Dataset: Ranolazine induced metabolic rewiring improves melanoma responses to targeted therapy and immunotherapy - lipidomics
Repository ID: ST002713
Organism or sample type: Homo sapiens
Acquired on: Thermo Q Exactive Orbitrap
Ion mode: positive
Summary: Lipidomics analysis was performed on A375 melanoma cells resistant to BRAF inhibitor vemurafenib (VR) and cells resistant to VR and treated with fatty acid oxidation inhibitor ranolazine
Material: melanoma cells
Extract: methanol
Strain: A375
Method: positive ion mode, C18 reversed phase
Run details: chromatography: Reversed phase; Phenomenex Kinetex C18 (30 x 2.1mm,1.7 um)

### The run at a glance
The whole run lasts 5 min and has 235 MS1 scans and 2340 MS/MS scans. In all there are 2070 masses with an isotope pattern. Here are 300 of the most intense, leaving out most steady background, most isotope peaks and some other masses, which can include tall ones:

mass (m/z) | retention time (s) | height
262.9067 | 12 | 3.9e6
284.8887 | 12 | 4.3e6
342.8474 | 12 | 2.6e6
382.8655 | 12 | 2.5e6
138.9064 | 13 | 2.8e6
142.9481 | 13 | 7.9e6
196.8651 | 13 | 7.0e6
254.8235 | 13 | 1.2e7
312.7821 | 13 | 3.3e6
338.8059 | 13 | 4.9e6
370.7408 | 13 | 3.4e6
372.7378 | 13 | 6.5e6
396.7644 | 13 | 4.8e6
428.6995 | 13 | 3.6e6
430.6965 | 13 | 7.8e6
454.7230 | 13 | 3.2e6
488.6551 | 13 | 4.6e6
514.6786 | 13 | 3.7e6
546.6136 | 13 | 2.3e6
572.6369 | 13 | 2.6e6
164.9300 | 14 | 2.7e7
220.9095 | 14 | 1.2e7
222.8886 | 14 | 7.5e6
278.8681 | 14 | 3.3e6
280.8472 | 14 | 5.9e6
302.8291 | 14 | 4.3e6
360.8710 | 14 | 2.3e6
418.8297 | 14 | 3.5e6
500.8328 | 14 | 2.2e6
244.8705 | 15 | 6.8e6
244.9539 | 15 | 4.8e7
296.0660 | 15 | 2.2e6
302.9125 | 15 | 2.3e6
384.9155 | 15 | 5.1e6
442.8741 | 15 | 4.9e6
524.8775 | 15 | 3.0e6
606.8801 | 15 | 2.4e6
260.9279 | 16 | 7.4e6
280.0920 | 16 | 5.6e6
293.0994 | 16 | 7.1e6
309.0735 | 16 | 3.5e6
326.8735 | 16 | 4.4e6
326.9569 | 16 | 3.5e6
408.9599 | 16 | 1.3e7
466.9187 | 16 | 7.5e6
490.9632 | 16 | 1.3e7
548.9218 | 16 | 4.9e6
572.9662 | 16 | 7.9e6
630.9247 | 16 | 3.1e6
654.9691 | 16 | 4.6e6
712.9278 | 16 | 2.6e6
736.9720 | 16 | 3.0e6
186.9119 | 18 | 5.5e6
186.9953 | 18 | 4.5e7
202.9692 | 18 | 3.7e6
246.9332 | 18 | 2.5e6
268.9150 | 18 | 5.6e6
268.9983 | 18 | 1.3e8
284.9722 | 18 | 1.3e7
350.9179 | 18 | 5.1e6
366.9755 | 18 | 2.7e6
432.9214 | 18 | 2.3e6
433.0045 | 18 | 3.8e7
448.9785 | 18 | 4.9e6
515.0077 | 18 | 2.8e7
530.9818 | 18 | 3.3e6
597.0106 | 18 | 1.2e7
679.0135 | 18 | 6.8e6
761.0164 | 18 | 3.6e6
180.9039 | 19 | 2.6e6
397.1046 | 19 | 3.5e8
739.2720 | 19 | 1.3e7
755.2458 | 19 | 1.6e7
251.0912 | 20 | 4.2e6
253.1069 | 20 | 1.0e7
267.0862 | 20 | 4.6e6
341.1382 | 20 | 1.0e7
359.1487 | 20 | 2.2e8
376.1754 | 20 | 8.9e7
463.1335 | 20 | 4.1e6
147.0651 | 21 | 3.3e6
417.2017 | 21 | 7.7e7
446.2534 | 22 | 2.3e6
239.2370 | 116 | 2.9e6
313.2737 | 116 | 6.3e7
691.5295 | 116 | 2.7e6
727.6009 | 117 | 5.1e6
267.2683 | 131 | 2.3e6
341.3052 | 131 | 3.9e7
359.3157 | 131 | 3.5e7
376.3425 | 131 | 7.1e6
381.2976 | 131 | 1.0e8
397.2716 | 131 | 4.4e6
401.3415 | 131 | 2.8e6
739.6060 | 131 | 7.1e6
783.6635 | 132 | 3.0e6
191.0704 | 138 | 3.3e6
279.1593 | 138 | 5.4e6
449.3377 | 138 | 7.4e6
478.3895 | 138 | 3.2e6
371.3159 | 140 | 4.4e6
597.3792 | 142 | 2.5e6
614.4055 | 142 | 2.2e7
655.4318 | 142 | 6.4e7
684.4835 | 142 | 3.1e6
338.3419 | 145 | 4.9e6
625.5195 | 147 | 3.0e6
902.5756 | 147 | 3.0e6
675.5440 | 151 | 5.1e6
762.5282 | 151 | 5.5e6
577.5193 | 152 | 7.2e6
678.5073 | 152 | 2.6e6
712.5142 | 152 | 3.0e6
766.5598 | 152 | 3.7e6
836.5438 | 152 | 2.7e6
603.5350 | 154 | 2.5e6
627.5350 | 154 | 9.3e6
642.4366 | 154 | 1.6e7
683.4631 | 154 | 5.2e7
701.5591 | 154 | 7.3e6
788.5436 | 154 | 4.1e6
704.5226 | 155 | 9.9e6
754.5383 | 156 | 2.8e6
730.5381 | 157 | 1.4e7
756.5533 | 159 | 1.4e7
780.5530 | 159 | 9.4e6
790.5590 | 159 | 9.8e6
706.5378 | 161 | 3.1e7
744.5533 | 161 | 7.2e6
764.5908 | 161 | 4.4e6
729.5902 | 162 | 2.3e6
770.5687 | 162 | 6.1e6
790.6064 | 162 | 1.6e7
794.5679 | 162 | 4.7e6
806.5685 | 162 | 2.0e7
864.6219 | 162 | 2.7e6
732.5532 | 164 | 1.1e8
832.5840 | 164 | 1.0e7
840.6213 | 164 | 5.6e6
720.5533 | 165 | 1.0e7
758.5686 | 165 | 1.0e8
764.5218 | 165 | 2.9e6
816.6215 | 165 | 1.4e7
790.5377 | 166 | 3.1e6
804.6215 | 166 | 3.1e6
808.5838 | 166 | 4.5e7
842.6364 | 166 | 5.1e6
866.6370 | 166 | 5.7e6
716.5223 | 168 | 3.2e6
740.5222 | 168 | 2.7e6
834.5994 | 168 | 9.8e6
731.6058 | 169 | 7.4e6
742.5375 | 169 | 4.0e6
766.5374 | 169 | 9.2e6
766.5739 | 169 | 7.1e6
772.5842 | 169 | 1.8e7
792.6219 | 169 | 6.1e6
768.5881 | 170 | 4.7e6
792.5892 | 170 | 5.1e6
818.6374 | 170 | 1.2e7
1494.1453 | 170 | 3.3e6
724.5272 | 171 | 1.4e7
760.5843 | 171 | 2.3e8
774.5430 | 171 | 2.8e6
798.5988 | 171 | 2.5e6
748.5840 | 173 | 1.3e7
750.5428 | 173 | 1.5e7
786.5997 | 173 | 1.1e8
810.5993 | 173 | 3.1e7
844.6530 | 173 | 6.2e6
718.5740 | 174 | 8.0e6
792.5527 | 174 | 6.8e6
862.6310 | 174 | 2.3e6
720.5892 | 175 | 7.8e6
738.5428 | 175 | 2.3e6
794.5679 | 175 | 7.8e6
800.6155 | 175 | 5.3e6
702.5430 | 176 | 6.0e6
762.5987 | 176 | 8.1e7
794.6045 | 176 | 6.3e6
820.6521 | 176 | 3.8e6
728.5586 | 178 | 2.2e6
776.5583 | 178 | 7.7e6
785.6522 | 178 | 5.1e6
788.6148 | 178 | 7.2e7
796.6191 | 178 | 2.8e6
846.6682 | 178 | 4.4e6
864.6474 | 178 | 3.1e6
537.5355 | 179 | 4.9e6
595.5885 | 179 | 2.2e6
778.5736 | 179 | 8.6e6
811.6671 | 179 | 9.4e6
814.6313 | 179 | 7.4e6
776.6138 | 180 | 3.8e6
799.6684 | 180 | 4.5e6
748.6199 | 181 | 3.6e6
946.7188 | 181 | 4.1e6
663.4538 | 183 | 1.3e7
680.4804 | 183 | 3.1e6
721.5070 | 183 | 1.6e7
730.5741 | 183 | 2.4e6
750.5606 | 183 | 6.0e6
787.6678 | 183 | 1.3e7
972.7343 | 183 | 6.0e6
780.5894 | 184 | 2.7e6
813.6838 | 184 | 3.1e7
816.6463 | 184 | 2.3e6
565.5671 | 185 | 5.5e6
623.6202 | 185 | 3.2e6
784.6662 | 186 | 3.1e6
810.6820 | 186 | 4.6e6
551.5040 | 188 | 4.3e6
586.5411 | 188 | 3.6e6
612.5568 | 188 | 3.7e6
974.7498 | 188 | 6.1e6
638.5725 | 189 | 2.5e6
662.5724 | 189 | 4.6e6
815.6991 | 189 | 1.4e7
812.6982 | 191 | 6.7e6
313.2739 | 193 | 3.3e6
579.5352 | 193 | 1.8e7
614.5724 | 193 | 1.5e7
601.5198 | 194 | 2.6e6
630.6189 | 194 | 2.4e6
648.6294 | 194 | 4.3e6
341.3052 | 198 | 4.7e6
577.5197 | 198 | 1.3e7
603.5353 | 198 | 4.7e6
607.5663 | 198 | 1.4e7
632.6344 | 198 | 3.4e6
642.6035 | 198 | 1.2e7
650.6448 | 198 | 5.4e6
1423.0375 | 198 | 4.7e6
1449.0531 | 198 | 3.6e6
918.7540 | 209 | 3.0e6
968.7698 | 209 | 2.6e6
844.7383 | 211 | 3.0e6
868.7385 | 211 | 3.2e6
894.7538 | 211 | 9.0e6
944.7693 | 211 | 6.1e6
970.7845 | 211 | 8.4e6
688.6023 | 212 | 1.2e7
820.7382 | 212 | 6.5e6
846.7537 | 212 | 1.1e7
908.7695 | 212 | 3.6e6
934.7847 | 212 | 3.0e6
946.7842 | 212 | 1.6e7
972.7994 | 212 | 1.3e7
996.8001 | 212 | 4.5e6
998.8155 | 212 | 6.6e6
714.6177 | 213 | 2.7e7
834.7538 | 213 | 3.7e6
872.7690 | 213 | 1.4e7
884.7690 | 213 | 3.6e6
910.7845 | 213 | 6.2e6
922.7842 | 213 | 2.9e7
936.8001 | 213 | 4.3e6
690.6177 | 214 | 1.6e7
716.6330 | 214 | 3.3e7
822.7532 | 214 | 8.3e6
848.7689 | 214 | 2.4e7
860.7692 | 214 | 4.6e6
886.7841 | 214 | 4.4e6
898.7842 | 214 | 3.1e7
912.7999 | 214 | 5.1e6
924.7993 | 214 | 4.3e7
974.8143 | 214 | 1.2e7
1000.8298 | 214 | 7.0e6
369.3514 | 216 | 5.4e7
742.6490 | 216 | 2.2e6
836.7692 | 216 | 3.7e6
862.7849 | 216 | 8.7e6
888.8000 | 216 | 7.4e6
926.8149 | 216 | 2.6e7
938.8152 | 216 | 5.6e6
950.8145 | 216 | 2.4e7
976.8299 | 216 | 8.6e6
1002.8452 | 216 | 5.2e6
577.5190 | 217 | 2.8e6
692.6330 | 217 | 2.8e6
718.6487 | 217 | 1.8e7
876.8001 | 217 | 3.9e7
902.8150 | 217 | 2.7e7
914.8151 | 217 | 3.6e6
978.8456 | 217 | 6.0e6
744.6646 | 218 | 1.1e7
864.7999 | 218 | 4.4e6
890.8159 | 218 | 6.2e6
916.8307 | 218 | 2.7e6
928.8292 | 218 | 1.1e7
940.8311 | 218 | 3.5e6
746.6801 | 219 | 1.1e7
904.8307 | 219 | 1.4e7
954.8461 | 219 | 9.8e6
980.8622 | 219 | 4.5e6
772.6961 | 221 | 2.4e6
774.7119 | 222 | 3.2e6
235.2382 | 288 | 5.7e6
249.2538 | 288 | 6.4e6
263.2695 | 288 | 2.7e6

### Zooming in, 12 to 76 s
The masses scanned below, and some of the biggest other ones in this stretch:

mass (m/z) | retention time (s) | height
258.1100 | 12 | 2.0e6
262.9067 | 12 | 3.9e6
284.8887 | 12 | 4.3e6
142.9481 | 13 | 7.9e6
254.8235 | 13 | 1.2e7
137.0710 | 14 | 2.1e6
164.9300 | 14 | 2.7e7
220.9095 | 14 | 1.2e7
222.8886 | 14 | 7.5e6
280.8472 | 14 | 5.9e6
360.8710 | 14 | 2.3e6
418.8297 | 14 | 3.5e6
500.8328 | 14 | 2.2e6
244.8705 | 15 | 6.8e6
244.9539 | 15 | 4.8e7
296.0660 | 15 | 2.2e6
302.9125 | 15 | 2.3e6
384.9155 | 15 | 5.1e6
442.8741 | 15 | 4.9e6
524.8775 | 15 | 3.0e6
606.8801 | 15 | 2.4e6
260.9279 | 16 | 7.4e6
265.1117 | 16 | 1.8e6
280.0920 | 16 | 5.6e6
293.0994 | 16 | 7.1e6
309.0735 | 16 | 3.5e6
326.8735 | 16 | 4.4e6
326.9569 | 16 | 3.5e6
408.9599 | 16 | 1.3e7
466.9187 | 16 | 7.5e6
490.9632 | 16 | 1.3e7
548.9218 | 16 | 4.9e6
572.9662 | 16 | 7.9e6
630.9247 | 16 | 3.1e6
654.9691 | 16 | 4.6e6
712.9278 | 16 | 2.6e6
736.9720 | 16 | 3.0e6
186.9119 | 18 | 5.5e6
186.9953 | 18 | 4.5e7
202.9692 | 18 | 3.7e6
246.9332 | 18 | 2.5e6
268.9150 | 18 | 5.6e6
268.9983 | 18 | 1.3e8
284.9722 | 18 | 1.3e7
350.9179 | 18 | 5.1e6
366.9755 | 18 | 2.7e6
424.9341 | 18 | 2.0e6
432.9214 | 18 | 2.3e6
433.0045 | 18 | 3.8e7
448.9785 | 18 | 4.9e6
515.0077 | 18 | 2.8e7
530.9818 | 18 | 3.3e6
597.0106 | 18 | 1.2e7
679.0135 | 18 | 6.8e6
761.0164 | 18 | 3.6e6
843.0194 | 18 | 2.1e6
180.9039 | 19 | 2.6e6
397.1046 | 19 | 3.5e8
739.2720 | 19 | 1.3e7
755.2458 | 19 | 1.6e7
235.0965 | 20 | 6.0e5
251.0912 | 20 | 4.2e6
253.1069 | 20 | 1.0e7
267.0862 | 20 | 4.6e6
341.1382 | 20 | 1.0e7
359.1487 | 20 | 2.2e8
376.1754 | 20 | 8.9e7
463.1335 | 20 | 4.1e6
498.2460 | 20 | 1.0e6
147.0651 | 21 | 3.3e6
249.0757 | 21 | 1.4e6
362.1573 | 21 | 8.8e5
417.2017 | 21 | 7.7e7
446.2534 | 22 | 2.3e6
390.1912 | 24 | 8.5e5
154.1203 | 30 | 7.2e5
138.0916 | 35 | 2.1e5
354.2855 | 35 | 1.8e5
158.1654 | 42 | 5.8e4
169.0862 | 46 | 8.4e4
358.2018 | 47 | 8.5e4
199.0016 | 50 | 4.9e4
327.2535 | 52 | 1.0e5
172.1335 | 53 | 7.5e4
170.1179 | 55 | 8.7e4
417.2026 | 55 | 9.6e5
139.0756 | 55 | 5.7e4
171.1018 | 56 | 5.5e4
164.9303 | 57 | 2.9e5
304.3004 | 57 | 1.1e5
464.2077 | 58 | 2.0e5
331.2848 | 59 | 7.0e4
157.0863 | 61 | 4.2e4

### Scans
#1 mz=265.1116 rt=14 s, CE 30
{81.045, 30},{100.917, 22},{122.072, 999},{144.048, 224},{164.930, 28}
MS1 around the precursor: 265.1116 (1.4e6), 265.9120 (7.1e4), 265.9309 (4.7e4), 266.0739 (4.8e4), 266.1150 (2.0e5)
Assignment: Assigned product ions: 144.048 C6H10NOS+, 122.072 C6H8N3+. Ion formula C12H17N4OS+; adduct and structure open. Class: Diazines.

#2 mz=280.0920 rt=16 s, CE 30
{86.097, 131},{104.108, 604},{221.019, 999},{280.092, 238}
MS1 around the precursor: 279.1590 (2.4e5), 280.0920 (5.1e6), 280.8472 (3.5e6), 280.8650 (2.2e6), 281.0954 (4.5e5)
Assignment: C8H20NO6P, seen as [M+Na]+; assigned to Glycero-3-phosphocholine, C[N+](C)(C)CCOP(=O)([O-])OCC(O)CO. Class: Glycerophospholipids.
Chance of each structure for C8H20NO6P [M+Na]+: Glycero-3-phosphocholine, C[N+](C)(C)CCOP(=O)([O-])OCC(O)CO: 0.98 | other: 0.02

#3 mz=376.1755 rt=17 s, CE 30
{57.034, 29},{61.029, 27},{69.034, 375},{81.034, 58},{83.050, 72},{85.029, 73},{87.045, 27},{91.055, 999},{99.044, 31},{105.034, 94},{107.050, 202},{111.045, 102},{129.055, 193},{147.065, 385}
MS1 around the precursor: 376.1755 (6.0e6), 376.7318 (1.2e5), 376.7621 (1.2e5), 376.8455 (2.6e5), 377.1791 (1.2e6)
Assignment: Fragment formulas: 147.065 C6H11O4+, 107.050 C7H7O+, 91.055 C7H7+, 69.034 C4H5O+. Ion C20H26NO6+, likely [M+NH4]+ of C20H22O6; structure open.
Chance of each structure for C20H22O6 [M+NH4]+: OCC(O)C1OC(c2ccccc2)OC2COC(c3ccccc3)OC21: 0.15 | OCC1OC(c2ccccc2)OC2C(CO)OC(c3ccccc3)OC12: 0.09 | OCC1OC(c2ccccc2)OCC(O)C2OC(c3ccccc3)OC12: 0.06 | OC1COC(c2ccccc2)OCC2OC(c3ccccc3)OC2C1O: 0.05 | OC1COC(c2ccccc2)OC(C2COC(c3ccccc3)O2)C1O: 0.05 | other: 0.60

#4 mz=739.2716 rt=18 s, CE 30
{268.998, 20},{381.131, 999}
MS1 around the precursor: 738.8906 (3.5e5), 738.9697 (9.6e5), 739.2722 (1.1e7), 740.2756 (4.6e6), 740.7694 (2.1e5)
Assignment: Elutes with scan 3, and together they fit one molecule, C20H22O6, as [M+NH4]+ there and [2M+Na]+ here. The ion is then C40H44NaO12+.

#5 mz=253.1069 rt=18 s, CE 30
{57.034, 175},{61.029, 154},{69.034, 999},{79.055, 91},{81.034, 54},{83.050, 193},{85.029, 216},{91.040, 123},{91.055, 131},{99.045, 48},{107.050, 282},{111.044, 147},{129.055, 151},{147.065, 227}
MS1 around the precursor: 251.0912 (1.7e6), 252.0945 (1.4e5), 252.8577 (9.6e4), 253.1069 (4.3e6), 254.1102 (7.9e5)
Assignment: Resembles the [M+H-H2O]+ spectrum of 4,6-O-Benzylidene-D-glucopyranose (OC1OC2COC(c3ccccc3)OC2C(O)C1O, m/z 251.0914); the precursor differs by +H2. (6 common, 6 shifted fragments) Ion formula C13H17O5+. The scaffold is a hypothesis.

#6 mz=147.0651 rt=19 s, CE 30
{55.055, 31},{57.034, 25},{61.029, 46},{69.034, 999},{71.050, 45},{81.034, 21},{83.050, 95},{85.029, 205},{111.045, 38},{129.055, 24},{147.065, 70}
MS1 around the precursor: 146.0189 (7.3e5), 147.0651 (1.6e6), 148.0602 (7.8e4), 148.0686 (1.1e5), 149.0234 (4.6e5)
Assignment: Comes out with scan 3, whose fragments include this mass, so it may be a piece formed before the scan. From this scan alone: Ion formula C6H11O4+; adduct and structure open.

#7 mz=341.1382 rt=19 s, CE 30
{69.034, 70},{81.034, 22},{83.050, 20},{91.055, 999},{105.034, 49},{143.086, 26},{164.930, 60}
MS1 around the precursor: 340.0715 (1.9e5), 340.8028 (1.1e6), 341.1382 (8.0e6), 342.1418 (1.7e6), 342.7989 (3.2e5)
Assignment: Fragments: 105.034 C7H5O+, 91.055 C7H7+, 69.034 C4H5O+. Ion formula C20H21O5+; adduct and structure open.
Chance of each structure: c1ccc(C2OCC3OCC4OC(c5ccccc5)OC4C3O2)cc1 as [M+H]+: 0.13 | c1ccc(C2OCC3OC4COC(c5ccccc5)OC4C3O2)cc1 as [M+H]+: 0.11 | OCC1OC(c2ccccc2)OC2C(CO)OC(c3ccccc3)OC12 as [M+H-H2O]+: 0.07 | c1ccc(C2OC3COC(c4ccccc4)OC3C(C3CO3)O2)cc1 as [M+H]+: 0.06 | O=C(OC1COC2C(OCc3ccccc3)COC12)c1ccccc1 as [M+H]+: 0.05 | other: 0.58

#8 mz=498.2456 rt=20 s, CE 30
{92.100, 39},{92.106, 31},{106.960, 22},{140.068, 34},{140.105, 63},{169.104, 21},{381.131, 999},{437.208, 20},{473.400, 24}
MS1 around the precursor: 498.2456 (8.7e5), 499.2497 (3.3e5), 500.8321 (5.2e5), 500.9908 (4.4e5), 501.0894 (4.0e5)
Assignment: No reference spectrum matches. Tentative formulas, best first: C26H37NNaO7+, score 0.16.

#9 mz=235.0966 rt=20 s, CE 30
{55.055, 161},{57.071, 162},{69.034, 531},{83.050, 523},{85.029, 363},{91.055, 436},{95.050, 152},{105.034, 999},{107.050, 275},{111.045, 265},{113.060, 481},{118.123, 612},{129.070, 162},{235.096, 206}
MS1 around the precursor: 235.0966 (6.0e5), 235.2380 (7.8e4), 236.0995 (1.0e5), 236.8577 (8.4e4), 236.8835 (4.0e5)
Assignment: Ion formula C13H15O4+; adduct and structure open.
Chance of each structure: 10-phenyl-3,6,9,11-tetraoxatricyclo[5.4.0.02,4]undecane, c1ccc(C2OCC3OCC4OC4C3O2)cc1 as [M+H]+: 0.12 | 2-phenyl-4,4a,8,8a-tetrahydropyrano[3,2-d][1,3]dioxin-8-ol, OC1C=COC2COC(c3ccccc3)OC12 as [M+H]+: 0.07 | OC1COC=CC2OC(c3ccccc3)OC12 as [M+H]+: 0.06 | 2-phenyl-4,4a,8,8a-tetrahydropyrano[3,2-d][1,3]dioxin-7-one, O=C1COC2COC(c3ccccc3)OC2C1 as [M+H]+: 0.04 | OC1CC(O)C2OC(c3ccccc3)OCC2O1 as [M+H-H2O]+ (in silico): 0.04 | other: 0.67

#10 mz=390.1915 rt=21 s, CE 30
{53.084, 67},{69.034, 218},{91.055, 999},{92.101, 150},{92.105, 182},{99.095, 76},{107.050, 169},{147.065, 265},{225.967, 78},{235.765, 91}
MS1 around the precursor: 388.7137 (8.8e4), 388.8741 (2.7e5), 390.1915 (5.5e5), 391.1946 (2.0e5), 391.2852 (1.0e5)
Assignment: Peaks explained: 147.065 C6H11O4+, 91.055 C7H7+. Ion C21H28NO6+, likely [M+NH4]+ of C21H24O6; structure open.
Chance of each structure for C21H24O6 [M+NH4]+: COC1OC2COC(c3ccccc3)OC2C(OCc2ccccc2)C1O: 0.19 | COC1OC2COC(c3ccccc3)OC2C(O)C1OCc1ccccc1: 0.06 | COC1C(OCc2ccccc2)OC2COC(c3ccccc3)OC2C1O: 0.04 | other: 0.71

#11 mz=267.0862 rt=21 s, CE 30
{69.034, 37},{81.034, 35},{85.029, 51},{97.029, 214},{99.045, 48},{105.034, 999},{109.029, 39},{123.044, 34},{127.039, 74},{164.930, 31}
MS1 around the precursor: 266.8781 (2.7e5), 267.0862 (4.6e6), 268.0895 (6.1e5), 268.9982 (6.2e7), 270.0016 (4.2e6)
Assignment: Peaks explained: 127.039 C6H7O3+, 105.034 C7H5O+, 97.029 C5H5O2+. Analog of 4,6-O-Benzylidene-D-glucopyranose (OC1OC2COC(c3ccccc3)OC2C(O)C1O); mass difference -2.0157, -H2. (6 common, 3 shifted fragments) Likely C13H14O6, observed as [M+H]+. The formula is firmer than the structure.

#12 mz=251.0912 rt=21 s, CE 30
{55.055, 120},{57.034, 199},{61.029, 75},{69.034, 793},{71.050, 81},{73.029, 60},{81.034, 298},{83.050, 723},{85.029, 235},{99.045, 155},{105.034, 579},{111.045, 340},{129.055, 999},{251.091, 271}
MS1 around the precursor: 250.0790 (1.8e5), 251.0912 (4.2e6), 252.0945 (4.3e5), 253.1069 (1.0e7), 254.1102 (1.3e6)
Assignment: Ion formula C13H15O5+; adduct and structure open.

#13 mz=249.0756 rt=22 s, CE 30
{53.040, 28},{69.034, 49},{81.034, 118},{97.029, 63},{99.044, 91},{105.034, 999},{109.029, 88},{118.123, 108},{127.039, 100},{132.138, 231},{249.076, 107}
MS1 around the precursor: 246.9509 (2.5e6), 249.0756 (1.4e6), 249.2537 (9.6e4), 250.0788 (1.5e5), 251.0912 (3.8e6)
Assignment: Fragments: 127.039 C6H7O3+, 109.029 C6H5O2+, 105.034 C7H5O+, 99.044 C5H7O2+, 97.029 C5H5O2+, 81.034 C5H5O+. Ion formula probably C13H13O5+.

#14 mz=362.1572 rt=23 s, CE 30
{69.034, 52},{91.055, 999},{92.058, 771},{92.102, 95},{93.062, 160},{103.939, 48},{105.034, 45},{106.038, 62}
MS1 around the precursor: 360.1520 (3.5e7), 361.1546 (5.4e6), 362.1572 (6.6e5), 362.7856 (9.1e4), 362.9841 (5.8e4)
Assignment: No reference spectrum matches. Tentative formulas, best first: C15H28N3O3S2+, score 0.15. By mass alone: 91.055 C7H7+, 69.034 C4H5O+.

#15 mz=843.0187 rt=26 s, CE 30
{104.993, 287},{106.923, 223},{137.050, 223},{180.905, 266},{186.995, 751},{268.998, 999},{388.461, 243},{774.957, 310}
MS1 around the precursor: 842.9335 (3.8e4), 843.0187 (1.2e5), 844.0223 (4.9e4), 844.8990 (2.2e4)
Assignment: Likely salt cluster ion: C20H30O20Na11+.

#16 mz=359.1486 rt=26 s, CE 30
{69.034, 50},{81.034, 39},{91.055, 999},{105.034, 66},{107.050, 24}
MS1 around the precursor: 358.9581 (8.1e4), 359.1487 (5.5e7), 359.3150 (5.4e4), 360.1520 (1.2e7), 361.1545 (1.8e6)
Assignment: Comes out with scan 3, and the two masses fit one molecule, C20H22O6, as [M+NH4]+ there and [M+H]+ here. That would make the ion C20H23O6+.

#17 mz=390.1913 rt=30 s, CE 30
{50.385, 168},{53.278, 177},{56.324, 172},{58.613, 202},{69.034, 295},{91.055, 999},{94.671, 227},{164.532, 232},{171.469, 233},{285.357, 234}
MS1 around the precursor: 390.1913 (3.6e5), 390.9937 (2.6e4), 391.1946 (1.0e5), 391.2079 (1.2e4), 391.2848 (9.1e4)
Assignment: Ion formula probably C21H28NO6+. Some main peaks are unassigned, so the spectrum may be mixed.

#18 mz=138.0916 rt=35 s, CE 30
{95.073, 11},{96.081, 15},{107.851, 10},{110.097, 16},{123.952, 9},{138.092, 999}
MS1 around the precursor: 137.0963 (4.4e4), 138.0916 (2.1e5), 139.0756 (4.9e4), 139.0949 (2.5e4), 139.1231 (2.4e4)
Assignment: Assigned ions: 110.097 C7H12N+, 96.081 C6H10N+. Ion formula C8H12NO+; adduct and structure open.
Chance of each structure for C8H11NO [M+H]+: 6-ethylidene-5-methylidenepiperidin-2-one, C=C1CCC(=O)NC1=CC: 0.14 | 5-ethenylidene-1,4-dimethylpyrrolidin-2-one, C=C=C1C(C)CC(=O)N1C: 0.09 | 1-(1-methyl-2H-pyridin-6-yl)ethanone, CC(=O)C1=CC=CCN1C: 0.07 | other: 0.70

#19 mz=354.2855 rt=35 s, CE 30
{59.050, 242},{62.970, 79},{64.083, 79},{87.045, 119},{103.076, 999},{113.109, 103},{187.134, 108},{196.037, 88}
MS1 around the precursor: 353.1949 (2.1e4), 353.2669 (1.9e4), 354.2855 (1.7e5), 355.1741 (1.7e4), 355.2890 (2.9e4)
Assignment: Ion C17H40NO6+, likely [M+NH4]+ of C17H36O6; structure open.
Chance of each structure for C17H36O6 [M+NH4]+: CCCCOCCOCCOCOCCOCCOCCCC: 0.32 | other: 0.68

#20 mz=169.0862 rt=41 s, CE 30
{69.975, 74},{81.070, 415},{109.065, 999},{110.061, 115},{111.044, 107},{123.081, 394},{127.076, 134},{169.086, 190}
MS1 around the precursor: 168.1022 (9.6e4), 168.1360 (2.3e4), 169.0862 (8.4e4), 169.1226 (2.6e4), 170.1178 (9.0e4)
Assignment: Ion C9H13O3+, likely [M+H]+ of C9H12O3; structure open.
Chance of each structure for C9H12O3 [M+H]+: 3-methyl-2-(3-oxobutyl)-2H-furan-5-one, CC(=O)CCC1OC(=O)C=C1C: 0.40 | 3,5-dimethyl-5-(2-oxopropyl)furan-2-one, CC(=O)CC1(C)C=C(C)C(=O)O1: 0.10 | CC(=O)CCC1=C(C)COC1=O (in silico): 0.05 | other: 0.45

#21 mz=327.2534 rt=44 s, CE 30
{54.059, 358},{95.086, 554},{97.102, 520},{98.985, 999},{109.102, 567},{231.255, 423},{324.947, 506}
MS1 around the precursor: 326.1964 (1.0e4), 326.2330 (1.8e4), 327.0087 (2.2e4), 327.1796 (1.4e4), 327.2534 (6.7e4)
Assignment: Ion formula probably C19H35O4+. The call may need more than this one scan. Some main peaks are unassigned, so the spectrum may be mixed. The spectrum may be mixed.

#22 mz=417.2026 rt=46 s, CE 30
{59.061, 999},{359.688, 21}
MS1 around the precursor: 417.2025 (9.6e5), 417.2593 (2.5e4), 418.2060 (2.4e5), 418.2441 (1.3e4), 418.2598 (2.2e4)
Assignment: Ion formula C22H29N2O6+; adduct and structure open. This ion alone may not settle the call.

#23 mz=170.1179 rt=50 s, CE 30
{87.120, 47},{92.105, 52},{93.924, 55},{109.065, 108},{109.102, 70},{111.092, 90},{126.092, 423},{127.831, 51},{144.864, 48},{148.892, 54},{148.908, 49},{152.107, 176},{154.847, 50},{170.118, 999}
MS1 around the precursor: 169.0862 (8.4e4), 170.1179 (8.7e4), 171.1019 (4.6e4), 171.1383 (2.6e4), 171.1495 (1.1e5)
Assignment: Ion formula C9H16NO2+; adduct and structure open. This scan alone may not settle the call.

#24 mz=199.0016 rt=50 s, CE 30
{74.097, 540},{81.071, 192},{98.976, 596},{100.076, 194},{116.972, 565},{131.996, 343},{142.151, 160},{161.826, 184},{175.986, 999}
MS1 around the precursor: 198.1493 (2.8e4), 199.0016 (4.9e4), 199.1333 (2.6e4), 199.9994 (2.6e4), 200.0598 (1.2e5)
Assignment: Likely inorganic or metal-containing ion. The spectrum may be mixed.

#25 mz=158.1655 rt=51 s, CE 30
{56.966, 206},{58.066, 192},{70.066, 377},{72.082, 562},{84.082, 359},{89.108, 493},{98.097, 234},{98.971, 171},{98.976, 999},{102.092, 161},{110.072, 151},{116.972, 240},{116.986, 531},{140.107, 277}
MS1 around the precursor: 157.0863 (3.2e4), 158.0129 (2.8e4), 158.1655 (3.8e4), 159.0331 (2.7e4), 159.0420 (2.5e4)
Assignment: Assigned ions: 89.108 C4H13N2+, 72.082 C4H10N+, 70.066 C4H8N+. Ion C8H20N3+, likely [M+H]+ of C8H19N3; structure open. The spectrum may be mixed.

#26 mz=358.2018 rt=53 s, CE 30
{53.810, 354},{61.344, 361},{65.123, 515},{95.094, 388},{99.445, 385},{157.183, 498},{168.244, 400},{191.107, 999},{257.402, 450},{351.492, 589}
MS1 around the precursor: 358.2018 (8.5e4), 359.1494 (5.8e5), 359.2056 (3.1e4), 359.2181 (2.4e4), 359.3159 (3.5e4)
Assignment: Ion formula C21H28NO4+; adduct and structure open. Some main peaks are unassigned, so the spectrum may be mixed.

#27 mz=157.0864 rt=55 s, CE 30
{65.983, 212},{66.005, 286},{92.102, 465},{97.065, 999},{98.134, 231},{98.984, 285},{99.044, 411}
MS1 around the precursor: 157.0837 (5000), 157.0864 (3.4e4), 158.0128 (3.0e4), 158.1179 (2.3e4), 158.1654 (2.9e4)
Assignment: Ion formula probably C8H13O3+. This scan alone may not settle the call. The spectrum may be mixed.

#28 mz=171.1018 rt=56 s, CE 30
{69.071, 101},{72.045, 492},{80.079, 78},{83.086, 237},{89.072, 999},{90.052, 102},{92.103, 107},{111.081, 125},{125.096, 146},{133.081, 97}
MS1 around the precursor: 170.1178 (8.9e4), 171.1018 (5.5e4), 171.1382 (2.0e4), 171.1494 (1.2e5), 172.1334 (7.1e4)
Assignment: Ion formula C9H15O3+; adduct and structure open. This scan alone may not settle the call. The spectrum may be mixed.

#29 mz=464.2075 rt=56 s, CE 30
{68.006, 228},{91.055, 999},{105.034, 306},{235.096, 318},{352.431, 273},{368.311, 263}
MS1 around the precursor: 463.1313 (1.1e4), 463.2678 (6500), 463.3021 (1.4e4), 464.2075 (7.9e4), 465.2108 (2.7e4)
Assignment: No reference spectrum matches. Tentative formulas, best first: C25H32F2NO3S+, score 0.23. By mass alone: 91.055 C7H7+.

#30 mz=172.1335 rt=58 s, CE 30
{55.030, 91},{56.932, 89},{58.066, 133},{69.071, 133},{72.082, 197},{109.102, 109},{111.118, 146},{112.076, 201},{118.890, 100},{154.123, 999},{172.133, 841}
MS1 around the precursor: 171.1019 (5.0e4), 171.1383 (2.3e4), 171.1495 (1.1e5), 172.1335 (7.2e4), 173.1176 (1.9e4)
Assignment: Ion formula C9H18NO2+; adduct and structure open.

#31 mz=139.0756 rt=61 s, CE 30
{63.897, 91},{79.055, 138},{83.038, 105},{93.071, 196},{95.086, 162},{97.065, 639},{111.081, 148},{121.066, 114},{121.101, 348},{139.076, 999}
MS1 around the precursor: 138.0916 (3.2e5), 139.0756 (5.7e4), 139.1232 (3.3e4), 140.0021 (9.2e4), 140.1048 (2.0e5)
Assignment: Ion formula C8H11O2+; adduct and structure open.
Chance of each structure for C8H10O2 [M+H]+: 2-Acetyl-3,5-dimethylfuran, CC(=O)c1oc(C)cc1C: 0.05 | 3-Acetyl-2,5-dimethylfuran, CC(=O)c1cc(C)oc1C: 0.05 | 1-(4,5-dimethylfuran-2-yl)ethanone, CC(=O)c1cc(C)c(C)o1: 0.04 | [(E)-hex-2-en-4-ynyl] acetate, CC#CC=CCOC(C)=O: 0.03 | other: 0.83

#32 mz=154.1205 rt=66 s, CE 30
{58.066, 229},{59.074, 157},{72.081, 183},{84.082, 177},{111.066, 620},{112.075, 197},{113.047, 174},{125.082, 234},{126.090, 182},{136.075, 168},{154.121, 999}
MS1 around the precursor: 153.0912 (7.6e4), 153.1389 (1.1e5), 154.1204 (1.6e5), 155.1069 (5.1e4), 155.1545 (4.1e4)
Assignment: Ion formula probably C7H17NNaO+. This scan alone may not settle the call.
Chance of each structure for C7H17NO [M+Na]+: N,N-diethylpropan-2-amine oxide, CC[N+]([O-])(CC)C(C)C: 0.18 | N,N-diethylpropan-1-amine oxide, CCC[N+]([O-])(CC)CC (in silico): 0.05 | other: 0.77

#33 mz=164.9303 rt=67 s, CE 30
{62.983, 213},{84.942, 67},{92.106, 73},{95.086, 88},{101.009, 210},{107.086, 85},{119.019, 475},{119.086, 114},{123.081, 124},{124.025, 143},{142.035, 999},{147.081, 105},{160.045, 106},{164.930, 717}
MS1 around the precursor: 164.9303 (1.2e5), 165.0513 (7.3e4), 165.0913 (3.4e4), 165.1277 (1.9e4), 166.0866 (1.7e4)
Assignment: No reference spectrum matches. No formula scored well. The spectrum may be mixed.

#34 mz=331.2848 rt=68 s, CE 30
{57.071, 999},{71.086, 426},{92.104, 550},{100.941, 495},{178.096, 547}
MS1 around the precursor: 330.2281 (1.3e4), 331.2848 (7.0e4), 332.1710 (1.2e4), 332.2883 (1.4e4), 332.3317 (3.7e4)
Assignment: Ion formula C19H39O4+; adduct and structure open.

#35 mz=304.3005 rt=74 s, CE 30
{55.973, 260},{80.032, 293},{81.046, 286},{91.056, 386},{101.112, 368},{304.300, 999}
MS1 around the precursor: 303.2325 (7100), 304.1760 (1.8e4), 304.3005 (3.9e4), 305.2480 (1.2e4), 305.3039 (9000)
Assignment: Ion formula probably C21H38N+.

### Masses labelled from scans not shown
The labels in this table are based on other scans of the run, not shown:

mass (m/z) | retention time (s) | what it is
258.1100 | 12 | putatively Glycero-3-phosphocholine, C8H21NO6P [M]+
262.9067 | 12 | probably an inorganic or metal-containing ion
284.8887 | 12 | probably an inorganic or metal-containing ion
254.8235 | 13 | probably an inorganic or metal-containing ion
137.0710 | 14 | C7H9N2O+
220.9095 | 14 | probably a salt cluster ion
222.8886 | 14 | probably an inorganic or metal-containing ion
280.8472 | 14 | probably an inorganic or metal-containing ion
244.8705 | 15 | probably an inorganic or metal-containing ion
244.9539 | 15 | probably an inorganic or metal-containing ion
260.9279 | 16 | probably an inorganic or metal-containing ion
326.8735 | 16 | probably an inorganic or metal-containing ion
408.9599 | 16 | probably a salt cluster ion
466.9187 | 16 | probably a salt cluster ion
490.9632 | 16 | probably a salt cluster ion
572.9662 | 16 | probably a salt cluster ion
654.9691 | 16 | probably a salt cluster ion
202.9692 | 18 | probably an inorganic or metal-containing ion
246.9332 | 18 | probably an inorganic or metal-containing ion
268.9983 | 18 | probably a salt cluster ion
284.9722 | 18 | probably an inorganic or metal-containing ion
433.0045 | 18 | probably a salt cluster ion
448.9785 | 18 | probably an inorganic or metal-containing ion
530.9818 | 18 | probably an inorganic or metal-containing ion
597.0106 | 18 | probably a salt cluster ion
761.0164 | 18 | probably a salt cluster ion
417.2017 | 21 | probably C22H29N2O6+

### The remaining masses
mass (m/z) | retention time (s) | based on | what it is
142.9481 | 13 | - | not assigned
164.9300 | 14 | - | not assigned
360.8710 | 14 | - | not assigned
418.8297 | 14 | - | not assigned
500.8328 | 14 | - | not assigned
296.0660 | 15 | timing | probably [M+K]+ of the molecule that gives 280.0920 (Glycero-3-phosphocholine)
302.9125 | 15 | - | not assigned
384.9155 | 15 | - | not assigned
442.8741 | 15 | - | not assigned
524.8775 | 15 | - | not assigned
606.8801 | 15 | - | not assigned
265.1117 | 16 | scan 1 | C12H17N4OS+
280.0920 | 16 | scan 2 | Glycero-3-phosphocholine, C8H20NO6P [M+Na]+
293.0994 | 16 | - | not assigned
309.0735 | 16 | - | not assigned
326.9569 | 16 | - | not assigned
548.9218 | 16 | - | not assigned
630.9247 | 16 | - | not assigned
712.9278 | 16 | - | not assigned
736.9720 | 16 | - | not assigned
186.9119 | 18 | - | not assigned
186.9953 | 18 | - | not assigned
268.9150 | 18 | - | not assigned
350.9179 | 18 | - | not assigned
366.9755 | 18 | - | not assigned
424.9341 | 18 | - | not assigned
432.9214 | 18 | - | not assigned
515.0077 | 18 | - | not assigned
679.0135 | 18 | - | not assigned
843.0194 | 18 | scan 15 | probably a salt cluster ion
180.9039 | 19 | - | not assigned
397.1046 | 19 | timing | probably [M+K]+ of the molecule that gives 359.1487 (C20H22O6)
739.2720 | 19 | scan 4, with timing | probably [2M+Na]+ of the molecule that gives 359.1487 (C20H22O6)
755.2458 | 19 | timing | probably [2M+K]+ of the molecule that gives 359.1487 (C20H22O6)
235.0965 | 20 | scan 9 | C13H15O4+
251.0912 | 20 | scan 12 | C13H15O5+
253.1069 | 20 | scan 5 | C13H17O5+
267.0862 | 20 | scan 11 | probably C13H14O6 [M+H]+
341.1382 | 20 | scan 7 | C20H21O5+
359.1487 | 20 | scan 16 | probably C20H22O6 [M+H]+
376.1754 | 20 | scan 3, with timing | probably [M+NH4]+ of the molecule that gives 359.1487 (C20H22O6)
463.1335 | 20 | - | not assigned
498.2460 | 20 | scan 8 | not assigned
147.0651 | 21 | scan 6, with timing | C6H11O4+, probably an in-source fragment of the molecule that gives 253.1069 (C13H17O5+)
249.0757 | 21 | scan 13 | tentatively C13H13O5+
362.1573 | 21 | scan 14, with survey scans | probably an isotope peak of 359.1487
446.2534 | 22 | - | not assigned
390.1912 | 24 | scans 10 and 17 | probably C21H24O6 [M+NH4]+
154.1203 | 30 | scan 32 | tentatively C7H17NNaO+
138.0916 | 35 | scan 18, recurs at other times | C8H12NO+ (perhaps background, or a peak's tail)
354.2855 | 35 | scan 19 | probably C17H36O6 [M+NH4]+
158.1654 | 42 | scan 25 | probably C8H19N3 [M+H]+ (the spectrum may be mixed)
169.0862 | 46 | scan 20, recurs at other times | probably C9H12O3 [M+H]+ (perhaps background, or a peak's tail)
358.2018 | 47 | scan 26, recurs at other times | probably C21H28NO4+ (the spectrum may be mixed) (perhaps background, or a peak's tail)
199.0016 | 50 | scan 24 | probably an inorganic or metal-containing ion
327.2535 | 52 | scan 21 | tentatively C19H35O4+ (the spectrum may be mixed)
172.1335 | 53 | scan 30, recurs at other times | C9H18NO2+ (perhaps background, or a peak's tail)
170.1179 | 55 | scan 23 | probably C9H16NO2+
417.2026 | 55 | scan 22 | probably C22H29N2O6+
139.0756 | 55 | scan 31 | C8H11O2+
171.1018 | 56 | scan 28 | probably C9H15O3+ (the spectrum may be mixed)
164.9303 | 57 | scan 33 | not assigned
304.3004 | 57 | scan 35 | tentatively C21H38N+
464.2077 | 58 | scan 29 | not assigned
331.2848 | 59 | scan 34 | probably C19H39O4+
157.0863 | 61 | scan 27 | tentatively C8H13O3+ (the spectrum may be mixed)

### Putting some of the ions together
- At 16 s, 2 masses probably come from one molecule, Glycero-3-phosphocholine (C8H20NO6P): 280.0920 [M+Na]+ and 296.0660 [M+K]+.
- At 20 s, 5 masses probably come from one molecule, C20H22O6: 359.1487 [M+H]+, 376.1754 [M+NH4]+, 397.1046 [M+K]+, 739.2720 [2M+Na]+ and 755.2458 [2M+K]+.